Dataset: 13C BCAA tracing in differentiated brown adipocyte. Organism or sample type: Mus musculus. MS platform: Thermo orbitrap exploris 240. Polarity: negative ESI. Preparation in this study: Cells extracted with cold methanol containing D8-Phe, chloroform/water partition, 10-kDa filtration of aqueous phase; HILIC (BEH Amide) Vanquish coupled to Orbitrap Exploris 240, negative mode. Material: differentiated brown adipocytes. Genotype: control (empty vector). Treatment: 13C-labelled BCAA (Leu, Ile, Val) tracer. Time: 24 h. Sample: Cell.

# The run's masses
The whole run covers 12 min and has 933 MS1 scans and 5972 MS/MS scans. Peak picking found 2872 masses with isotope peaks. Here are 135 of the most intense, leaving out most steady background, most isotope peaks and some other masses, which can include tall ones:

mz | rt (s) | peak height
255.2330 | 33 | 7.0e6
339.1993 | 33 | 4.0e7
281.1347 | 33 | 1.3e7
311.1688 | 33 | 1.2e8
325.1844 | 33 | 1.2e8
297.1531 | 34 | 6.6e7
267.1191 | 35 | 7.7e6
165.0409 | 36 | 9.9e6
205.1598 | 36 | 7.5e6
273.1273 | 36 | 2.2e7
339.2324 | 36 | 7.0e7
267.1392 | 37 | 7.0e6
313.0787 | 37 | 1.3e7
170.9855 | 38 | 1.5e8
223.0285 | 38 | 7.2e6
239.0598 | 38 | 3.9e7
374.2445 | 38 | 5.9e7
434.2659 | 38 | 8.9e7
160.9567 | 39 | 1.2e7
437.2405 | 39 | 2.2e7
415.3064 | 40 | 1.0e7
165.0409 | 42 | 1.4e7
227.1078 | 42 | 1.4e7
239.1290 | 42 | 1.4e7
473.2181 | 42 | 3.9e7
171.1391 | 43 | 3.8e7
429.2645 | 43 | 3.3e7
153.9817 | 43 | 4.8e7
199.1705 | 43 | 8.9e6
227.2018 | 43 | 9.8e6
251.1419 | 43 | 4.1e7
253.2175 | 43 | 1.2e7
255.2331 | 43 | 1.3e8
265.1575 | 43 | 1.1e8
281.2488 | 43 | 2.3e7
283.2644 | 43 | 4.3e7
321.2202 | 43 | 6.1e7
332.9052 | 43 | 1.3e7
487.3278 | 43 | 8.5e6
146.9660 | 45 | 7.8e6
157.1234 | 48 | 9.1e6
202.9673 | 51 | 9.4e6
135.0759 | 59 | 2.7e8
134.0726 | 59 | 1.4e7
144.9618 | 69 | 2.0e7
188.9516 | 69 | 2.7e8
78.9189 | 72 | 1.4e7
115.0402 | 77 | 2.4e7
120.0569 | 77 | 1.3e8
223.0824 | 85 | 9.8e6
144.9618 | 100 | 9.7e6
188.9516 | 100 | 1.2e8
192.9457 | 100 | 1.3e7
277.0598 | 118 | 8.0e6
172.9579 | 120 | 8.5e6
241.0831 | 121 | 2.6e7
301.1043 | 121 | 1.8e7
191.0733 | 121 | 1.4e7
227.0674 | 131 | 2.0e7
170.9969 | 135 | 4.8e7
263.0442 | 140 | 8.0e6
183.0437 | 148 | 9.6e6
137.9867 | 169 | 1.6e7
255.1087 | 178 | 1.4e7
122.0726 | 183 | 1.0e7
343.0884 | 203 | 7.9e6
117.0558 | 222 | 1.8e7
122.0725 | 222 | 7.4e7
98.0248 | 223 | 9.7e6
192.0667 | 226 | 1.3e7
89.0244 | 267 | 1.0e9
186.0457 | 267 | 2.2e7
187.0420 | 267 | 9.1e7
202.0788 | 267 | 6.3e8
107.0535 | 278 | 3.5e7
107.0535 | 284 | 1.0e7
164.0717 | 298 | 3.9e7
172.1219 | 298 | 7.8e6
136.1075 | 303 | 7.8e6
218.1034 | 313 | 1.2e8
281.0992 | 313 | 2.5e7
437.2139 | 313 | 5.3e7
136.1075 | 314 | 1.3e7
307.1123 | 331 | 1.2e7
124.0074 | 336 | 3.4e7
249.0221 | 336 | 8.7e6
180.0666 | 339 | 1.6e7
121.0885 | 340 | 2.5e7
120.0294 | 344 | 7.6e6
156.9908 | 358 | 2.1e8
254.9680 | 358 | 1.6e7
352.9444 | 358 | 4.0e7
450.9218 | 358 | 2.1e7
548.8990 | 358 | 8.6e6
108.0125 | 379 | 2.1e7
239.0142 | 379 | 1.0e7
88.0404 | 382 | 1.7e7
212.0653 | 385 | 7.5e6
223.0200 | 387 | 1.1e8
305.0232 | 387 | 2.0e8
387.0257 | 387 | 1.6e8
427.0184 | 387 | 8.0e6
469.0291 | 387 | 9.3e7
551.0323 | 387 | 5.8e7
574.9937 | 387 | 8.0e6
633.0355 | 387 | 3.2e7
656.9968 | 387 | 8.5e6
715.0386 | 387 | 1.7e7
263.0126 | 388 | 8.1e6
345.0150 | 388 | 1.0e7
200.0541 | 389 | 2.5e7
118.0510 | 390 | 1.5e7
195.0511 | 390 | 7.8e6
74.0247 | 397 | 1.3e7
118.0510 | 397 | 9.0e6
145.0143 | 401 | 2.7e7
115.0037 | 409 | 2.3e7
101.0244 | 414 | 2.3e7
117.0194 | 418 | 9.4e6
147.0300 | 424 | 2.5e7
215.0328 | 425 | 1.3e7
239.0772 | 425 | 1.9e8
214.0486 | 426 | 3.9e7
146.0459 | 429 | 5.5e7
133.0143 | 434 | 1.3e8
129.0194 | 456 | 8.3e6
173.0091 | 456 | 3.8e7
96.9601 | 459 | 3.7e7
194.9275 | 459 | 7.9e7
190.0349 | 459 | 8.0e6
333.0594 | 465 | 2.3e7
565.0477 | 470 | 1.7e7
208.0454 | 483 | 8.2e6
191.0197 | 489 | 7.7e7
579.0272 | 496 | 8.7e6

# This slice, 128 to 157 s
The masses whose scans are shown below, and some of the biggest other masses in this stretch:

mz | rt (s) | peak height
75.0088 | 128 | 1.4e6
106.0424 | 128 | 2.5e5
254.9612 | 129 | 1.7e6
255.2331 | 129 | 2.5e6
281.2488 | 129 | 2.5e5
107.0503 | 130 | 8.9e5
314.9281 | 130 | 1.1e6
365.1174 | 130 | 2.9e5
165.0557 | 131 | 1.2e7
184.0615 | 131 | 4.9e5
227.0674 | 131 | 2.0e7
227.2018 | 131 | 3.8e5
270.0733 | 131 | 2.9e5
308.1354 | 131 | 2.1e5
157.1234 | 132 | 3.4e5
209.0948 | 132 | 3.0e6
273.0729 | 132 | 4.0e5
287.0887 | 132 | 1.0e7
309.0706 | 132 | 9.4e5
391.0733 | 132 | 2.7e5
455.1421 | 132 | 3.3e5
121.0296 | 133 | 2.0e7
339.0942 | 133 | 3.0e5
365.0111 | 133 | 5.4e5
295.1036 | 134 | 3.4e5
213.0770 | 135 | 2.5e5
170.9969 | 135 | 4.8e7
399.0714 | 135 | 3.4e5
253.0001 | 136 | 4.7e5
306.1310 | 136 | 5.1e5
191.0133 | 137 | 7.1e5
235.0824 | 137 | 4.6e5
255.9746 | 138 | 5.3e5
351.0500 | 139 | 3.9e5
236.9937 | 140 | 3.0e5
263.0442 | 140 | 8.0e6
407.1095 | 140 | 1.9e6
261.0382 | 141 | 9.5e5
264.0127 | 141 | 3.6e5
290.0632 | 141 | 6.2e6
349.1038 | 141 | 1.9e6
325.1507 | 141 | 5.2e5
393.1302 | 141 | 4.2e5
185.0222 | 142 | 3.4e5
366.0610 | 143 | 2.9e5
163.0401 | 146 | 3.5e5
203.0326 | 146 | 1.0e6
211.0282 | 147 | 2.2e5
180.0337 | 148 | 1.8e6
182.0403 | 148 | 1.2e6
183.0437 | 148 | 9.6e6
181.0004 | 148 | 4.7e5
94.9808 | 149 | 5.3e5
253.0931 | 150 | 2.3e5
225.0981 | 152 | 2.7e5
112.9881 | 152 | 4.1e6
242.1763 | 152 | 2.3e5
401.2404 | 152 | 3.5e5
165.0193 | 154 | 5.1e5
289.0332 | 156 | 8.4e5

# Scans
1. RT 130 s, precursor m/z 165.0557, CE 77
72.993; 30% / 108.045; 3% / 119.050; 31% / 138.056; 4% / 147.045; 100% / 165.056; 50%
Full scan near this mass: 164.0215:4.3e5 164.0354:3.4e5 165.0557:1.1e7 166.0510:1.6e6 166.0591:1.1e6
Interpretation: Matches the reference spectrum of 3-phenyllactic acid. Formula C9H10O3, ion [M-H]-, structure O=C(O)C(O)Cc1ccccc1. Could also be Tropic acid (O=C(O)C(CO)c1ccccc1).

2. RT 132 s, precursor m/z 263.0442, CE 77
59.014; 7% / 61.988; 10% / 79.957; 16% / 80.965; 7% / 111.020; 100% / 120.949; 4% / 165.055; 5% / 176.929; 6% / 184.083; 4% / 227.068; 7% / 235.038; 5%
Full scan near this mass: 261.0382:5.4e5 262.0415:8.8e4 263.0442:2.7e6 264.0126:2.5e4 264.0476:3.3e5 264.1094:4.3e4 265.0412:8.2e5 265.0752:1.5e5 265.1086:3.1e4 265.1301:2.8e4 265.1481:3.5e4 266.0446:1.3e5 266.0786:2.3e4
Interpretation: [M+Cl]- of C9H12N2O5; best candidate, uncertain: deoxyuridine, O=c1ccn(C2CC(O)C(CO)O2)c(=O)[nH]1.
Candidates for C9H12N2O5 [M+Cl]-, with the chance of each: 0.65 deoxyuridine, O=c1ccn(C2CC(O)C(CO)O2)c(=O)[nH]1; 0.06 O=c1c[n+]([O-])ccn1C1CC(O)C(CO)O1; 0.04 2-(hydroxymethyl)-5-(3-nitropyrrol-1-yl)oxolan-3-ol, O=[N+]([O-])c1ccn(C2CC(O)C(CO)O2)c1; 0.04 CC1OC(n2ccc(=O)[nH]c2=O)C(O)C1O; 0.04 O=c1ccn(C2OC(CO)C2CO)c(=O)[nH]1; 0.17 something else

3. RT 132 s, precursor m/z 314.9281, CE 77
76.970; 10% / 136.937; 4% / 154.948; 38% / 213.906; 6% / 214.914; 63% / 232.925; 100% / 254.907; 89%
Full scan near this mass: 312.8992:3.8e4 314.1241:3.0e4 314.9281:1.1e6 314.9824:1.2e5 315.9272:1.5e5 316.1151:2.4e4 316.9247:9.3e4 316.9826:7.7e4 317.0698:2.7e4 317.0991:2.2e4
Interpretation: Reads as inorganic or metal-containing ion.

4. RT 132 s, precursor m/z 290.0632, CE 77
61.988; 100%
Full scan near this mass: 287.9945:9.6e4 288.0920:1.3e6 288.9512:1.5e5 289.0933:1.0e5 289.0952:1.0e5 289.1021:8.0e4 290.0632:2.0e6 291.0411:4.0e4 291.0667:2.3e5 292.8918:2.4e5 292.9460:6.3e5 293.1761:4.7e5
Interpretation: Elutes with scan 2, and the two masses fit one molecule, C9H12N2O5, as [M+Cl]- there and [M+NO3]- here. From this scan alone: Candidate ion formulas, none certain: C9H12N3O8-, score 0.89.

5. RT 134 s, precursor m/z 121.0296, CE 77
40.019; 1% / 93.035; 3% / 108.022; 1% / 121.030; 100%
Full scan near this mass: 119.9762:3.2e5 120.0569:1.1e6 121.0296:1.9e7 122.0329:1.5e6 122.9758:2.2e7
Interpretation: Ion C7H5O2-, likely [M-H]- of C7H6O2; structure open.

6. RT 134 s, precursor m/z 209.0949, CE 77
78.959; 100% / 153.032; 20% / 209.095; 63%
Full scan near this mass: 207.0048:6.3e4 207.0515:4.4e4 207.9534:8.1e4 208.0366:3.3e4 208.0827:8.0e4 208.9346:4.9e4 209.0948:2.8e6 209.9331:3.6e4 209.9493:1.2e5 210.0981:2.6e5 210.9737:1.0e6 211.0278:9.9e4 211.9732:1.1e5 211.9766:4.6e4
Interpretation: Ion C8H18O4P-, likely [M-H]- of C8H19O4P; structure open.
Candidates for C8H19O4P [M-H]-, with the chance of each: 0.18 ditert-butyl hydrogen phosphate, CC(C)(C)OP(=O)(O)OC(C)(C)C; 0.18 Di-n-butyl phosphate, CCCCOP(=O)(O)OCCCC; 0.64 something else

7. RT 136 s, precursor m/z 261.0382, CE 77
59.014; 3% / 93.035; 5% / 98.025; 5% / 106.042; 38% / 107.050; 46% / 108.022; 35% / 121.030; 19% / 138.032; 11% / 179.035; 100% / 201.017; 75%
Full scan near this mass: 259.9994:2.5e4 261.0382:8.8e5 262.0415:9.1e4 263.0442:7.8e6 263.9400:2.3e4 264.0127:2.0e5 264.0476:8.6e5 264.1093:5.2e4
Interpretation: Precursor loses C2H4O2 to 201.017. Low-mass fragments fit 107.050 C7H7O-, 98.025 C4H4NO2-, 93.035 C6H5O-. Candidate ion formulas, none certain: C11H8F3O4-, score 0.29.

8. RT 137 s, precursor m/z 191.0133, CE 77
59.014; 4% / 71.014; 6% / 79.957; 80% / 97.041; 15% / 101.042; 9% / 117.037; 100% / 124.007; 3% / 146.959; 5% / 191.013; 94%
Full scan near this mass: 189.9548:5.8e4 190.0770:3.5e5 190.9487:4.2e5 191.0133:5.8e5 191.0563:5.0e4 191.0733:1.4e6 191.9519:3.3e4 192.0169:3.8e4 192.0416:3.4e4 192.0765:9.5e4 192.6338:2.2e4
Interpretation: Tentative composition C5H7N2O4S-. The spectrum may be mixed.

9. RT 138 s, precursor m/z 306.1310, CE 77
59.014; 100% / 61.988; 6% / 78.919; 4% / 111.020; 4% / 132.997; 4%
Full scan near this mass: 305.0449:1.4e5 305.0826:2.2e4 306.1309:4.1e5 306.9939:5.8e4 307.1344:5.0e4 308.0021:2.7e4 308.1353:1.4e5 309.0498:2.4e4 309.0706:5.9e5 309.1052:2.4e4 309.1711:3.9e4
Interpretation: Low-mass fragments fit 59.014 C2H3O2-. Candidate ion formulas, none certain: C11H20N3O7-, score 0.19.

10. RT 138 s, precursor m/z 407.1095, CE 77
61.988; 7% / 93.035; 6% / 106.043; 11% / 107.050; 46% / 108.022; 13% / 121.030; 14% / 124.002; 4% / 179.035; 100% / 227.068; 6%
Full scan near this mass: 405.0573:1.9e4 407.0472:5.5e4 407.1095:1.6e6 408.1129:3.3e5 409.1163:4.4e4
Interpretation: C18H19N2O9- fits the precursor's mass; [M-H]- of C18H20N2O9. Structure not assigned.

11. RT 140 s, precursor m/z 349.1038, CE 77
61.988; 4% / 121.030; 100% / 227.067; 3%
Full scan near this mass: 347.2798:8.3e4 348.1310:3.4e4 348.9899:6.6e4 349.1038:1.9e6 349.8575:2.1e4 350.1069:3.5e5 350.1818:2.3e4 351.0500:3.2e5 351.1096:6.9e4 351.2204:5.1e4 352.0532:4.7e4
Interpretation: Tentative composition C16H17N2O7-.

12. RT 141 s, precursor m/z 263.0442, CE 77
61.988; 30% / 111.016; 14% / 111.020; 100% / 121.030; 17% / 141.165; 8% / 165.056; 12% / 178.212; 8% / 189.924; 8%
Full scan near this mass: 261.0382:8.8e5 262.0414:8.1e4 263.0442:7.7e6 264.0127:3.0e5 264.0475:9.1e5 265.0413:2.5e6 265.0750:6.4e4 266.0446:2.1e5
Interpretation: The ion is C9H12ClN2O5-. This scan alone may not settle the call.

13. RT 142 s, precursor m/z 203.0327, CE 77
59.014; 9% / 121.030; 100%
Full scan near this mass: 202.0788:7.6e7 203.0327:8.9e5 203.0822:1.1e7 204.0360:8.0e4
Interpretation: Ion C9H8NaO4-, likely [M-H+HCOONa]- of C8H8O2; structure open. This ion alone may not settle the call. The spectrum may be mixed.

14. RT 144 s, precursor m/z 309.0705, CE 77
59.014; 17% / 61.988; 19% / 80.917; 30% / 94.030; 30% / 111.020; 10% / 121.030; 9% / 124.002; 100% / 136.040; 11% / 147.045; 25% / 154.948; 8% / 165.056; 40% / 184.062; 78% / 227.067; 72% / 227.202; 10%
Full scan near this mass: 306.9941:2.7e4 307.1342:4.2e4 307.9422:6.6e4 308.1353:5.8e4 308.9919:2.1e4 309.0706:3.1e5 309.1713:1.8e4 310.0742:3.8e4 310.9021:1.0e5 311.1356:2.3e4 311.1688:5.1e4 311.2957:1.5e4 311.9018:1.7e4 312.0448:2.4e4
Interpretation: The ion is C11H14N2NaO7-. This ion alone may not settle the call.

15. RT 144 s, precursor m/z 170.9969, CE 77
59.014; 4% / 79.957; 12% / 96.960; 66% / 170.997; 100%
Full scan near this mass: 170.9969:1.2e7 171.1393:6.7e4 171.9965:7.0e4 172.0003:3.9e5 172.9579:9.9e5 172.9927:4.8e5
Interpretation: The ion is C3H7O6S-.

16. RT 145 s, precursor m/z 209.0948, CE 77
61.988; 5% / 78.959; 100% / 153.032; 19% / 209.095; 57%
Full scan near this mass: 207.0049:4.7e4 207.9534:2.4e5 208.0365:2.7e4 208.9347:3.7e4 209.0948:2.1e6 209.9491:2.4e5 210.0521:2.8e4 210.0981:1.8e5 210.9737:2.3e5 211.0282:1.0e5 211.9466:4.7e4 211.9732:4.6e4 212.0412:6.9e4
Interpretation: Ion C8H18O4P-, likely [M-H]- of C8H19O4P; structure open. Likely class: Organic phosphoric acids and derivatives.
Candidates for C8H19O4P [M-H]-, with the chance of each: 0.18 ditert-butyl hydrogen phosphate, CC(C)(C)OP(=O)(O)OC(C)(C)C; 0.18 Di-n-butyl phosphate, CCCCOP(=O)(O)OCCCC; 0.64 something else

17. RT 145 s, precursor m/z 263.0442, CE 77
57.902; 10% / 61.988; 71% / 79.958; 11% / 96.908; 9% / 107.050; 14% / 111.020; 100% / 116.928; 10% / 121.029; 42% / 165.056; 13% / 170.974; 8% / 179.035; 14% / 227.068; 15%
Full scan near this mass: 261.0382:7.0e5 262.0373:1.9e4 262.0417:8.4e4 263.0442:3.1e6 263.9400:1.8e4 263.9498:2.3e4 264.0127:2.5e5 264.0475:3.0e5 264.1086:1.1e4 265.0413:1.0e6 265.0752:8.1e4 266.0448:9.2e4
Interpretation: The ion is C9H12ClN2O5-.

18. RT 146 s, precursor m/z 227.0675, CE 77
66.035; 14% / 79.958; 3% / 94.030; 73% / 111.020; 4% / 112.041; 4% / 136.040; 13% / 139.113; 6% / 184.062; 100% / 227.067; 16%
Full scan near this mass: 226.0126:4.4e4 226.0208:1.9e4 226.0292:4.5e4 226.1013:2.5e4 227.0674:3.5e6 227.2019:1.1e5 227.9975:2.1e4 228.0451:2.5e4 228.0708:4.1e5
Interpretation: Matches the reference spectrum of deoxyuridine. Formula C9H12N2O5, ion [M-H]-, structure O=c1ccn(C2CC(O)C(CO)O2)c(=O)[nH]1.

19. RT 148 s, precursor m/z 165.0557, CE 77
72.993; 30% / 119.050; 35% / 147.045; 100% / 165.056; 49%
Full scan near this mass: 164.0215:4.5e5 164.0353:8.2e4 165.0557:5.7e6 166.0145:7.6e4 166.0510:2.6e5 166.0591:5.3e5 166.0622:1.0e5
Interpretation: The ion is C9H9O3-.

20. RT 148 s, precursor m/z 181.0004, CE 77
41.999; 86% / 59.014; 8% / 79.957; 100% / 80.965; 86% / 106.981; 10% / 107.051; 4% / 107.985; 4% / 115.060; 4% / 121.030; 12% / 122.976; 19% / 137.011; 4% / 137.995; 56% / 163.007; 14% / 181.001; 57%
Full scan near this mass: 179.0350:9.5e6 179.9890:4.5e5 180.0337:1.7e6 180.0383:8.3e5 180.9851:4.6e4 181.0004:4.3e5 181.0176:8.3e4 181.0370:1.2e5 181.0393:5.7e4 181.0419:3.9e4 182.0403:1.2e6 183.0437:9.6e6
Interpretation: Precursor loses HNCO to 137.995. Low-mass fragments fit 59.014 C2H3O2-.

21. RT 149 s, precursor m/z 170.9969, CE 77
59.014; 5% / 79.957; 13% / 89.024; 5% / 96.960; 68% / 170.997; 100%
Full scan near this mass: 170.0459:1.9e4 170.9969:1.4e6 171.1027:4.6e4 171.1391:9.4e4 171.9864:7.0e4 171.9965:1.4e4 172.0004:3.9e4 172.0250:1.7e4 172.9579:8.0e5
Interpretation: The ion is C3H7O6S-.

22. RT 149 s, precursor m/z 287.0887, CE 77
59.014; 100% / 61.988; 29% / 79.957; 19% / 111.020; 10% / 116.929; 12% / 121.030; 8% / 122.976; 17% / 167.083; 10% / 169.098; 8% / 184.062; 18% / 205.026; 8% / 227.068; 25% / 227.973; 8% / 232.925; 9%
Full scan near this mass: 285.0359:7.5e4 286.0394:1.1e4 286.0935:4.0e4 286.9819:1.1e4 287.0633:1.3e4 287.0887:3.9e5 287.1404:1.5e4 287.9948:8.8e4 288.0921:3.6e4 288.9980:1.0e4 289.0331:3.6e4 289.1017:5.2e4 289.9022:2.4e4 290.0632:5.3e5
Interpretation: Elutes with scan 18, and together they fit one molecule, C9H12N2O5, as [M-H]- there and [M+CH3COO]- here. The ion is then C11H15N2O7-.

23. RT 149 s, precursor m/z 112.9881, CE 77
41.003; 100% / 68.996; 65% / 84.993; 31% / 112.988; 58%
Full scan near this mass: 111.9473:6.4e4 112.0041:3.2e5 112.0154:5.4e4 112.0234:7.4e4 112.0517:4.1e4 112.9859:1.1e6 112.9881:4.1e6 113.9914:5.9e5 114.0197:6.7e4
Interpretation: Ion C4HO4-, likely [M-H]- of C4H2O4; structure open.
Candidates for C4H2O4 [M-H]-, with the chance of each: 0.12 1,4-dioxine-2,3-dione, O=c1occoc1=O; 0.09 O=C1C=C(O)OC1=O (in silico); 0.09 4-hydroxyfuran-2,3-dione, O=C1OC=C(O)C1=O; 0.70 something else

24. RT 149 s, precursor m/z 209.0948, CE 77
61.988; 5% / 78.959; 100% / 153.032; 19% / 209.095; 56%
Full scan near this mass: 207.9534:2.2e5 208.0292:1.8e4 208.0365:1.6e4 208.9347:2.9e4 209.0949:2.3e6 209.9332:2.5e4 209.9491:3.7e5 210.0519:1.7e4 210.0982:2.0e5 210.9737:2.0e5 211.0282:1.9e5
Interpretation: Ion C8H18O4P-, likely [M-H]- of C8H19O4P; structure open.
Candidates for C8H19O4P [M-H]-, with the chance of each: 0.18 ditert-butyl hydrogen phosphate, CC(C)(C)OP(=O)(O)OC(C)(C)C; 0.18 Di-n-butyl phosphate, CCCCOP(=O)(O)OCCCC; 0.64 something else

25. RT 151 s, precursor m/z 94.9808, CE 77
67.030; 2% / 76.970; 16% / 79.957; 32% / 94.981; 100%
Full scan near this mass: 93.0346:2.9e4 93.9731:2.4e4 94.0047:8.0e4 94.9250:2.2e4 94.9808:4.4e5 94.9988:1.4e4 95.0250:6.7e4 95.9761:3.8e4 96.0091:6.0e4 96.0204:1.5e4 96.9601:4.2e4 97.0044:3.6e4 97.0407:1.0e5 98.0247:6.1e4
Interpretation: Ion CH3O3S-, likely [M-H]- of CH4O3S; structure open.
Candidates for CH4O3S [M-H]-, with the chance of each: 0.25 Methanesulfonic acid, CS(=O)(=O)O; 0.03 O=[SH](O)=CO; 0.72 something else

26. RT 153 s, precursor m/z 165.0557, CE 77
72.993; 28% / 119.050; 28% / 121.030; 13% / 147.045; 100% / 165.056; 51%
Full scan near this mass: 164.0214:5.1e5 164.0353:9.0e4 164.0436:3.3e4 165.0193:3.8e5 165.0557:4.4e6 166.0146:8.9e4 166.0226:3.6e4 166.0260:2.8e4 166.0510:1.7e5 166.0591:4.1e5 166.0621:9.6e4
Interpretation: The ion is C9H9O3-.

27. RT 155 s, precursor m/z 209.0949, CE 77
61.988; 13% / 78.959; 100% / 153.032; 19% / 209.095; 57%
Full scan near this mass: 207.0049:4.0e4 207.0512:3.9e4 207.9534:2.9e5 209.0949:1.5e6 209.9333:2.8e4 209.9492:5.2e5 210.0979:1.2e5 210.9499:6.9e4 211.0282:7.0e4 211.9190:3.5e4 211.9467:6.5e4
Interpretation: The ion is C8H18O4P-.

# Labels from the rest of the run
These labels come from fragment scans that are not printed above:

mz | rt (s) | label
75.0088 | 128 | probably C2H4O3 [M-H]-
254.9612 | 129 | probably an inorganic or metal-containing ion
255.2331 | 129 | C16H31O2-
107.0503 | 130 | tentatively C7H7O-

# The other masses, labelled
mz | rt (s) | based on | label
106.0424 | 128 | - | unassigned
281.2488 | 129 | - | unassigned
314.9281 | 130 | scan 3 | probably an inorganic or metal-containing ion
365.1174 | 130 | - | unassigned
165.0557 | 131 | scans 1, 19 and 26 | putatively 3-phenyllactic acid or an isomer, C9H10O3 [M-H]-
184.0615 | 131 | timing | probably an in-source fragment of the molecule that gives 227.0674 (putatively deoxyuridine)
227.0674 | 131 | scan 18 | putatively deoxyuridine, C9H12N2O5 [M-H]-
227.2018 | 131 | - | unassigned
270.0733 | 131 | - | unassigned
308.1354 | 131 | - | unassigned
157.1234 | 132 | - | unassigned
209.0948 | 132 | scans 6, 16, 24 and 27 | probably C8H19O4P [M-H]-
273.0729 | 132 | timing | probably [M+HCOO]- of the molecule that gives 227.0674 (putatively deoxyuridine)
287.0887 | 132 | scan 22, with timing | probably [M+CH3COO]- of the molecule that gives 227.0674 (putatively deoxyuridine)
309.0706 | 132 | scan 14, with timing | probably [M-H+CH3COONa]- of the molecule that gives 227.0674 (putatively deoxyuridine)
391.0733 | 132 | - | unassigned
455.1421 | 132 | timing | probably [2M-H]- of the molecule that gives 227.0674 (putatively deoxyuridine)
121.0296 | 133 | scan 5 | probably C7H6O2 [M-H]-
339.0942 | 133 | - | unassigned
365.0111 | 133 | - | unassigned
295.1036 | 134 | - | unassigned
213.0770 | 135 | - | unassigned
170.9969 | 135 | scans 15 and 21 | C3H7O6S-
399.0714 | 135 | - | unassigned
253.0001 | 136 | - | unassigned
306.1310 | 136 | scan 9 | unassigned
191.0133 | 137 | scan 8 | tentatively C5H7N2O4S- (the spectrum may be mixed)
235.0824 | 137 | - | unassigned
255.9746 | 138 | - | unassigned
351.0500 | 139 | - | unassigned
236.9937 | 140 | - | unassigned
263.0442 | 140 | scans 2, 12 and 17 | tentatively deoxyuridine, C9H12N2O5 [M+Cl]-
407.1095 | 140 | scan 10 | probably C18H20N2O9 [M-H]-
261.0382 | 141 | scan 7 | unassigned
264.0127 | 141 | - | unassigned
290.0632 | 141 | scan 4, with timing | probably [M+NO3]- of the molecule that gives 263.0442 (tentatively deoxyuridine)
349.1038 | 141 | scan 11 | tentatively C16H17N2O7-
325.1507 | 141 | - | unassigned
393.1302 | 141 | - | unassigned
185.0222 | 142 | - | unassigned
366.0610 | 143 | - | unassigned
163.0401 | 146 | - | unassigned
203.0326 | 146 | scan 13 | probably C8H8O2 [M-H+HCOONa]- (the spectrum may be mixed)
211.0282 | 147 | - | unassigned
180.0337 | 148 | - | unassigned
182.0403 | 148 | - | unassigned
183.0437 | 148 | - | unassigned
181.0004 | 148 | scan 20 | unassigned
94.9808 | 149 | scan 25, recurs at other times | probably CH4O3S [M-H]- (perhaps background, or a peak's tail)
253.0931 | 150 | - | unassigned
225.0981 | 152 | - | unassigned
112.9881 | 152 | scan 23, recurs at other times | probably C4H2O4 [M-H]- (perhaps background, or a peak's tail)
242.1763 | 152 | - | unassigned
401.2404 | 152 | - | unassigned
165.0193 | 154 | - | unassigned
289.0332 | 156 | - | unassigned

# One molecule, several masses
- At 131 s, 6 masses probably come from one molecule, putatively deoxyuridine (C9H12N2O5): 227.0674 [M-H]-, 273.0729 [M+HCOO]-, 287.0887 [M+CH3COO]-, 309.0706 [M-H+CH3COONa]-, 455.1421 [2M-H]- and 184.0615 fragment.
- At 140 s, 2 masses probably come from one molecule, tentatively deoxyuridine (C9H12N2O5): 263.0442 [M+Cl]- and 290.0632 [M+NO3]-.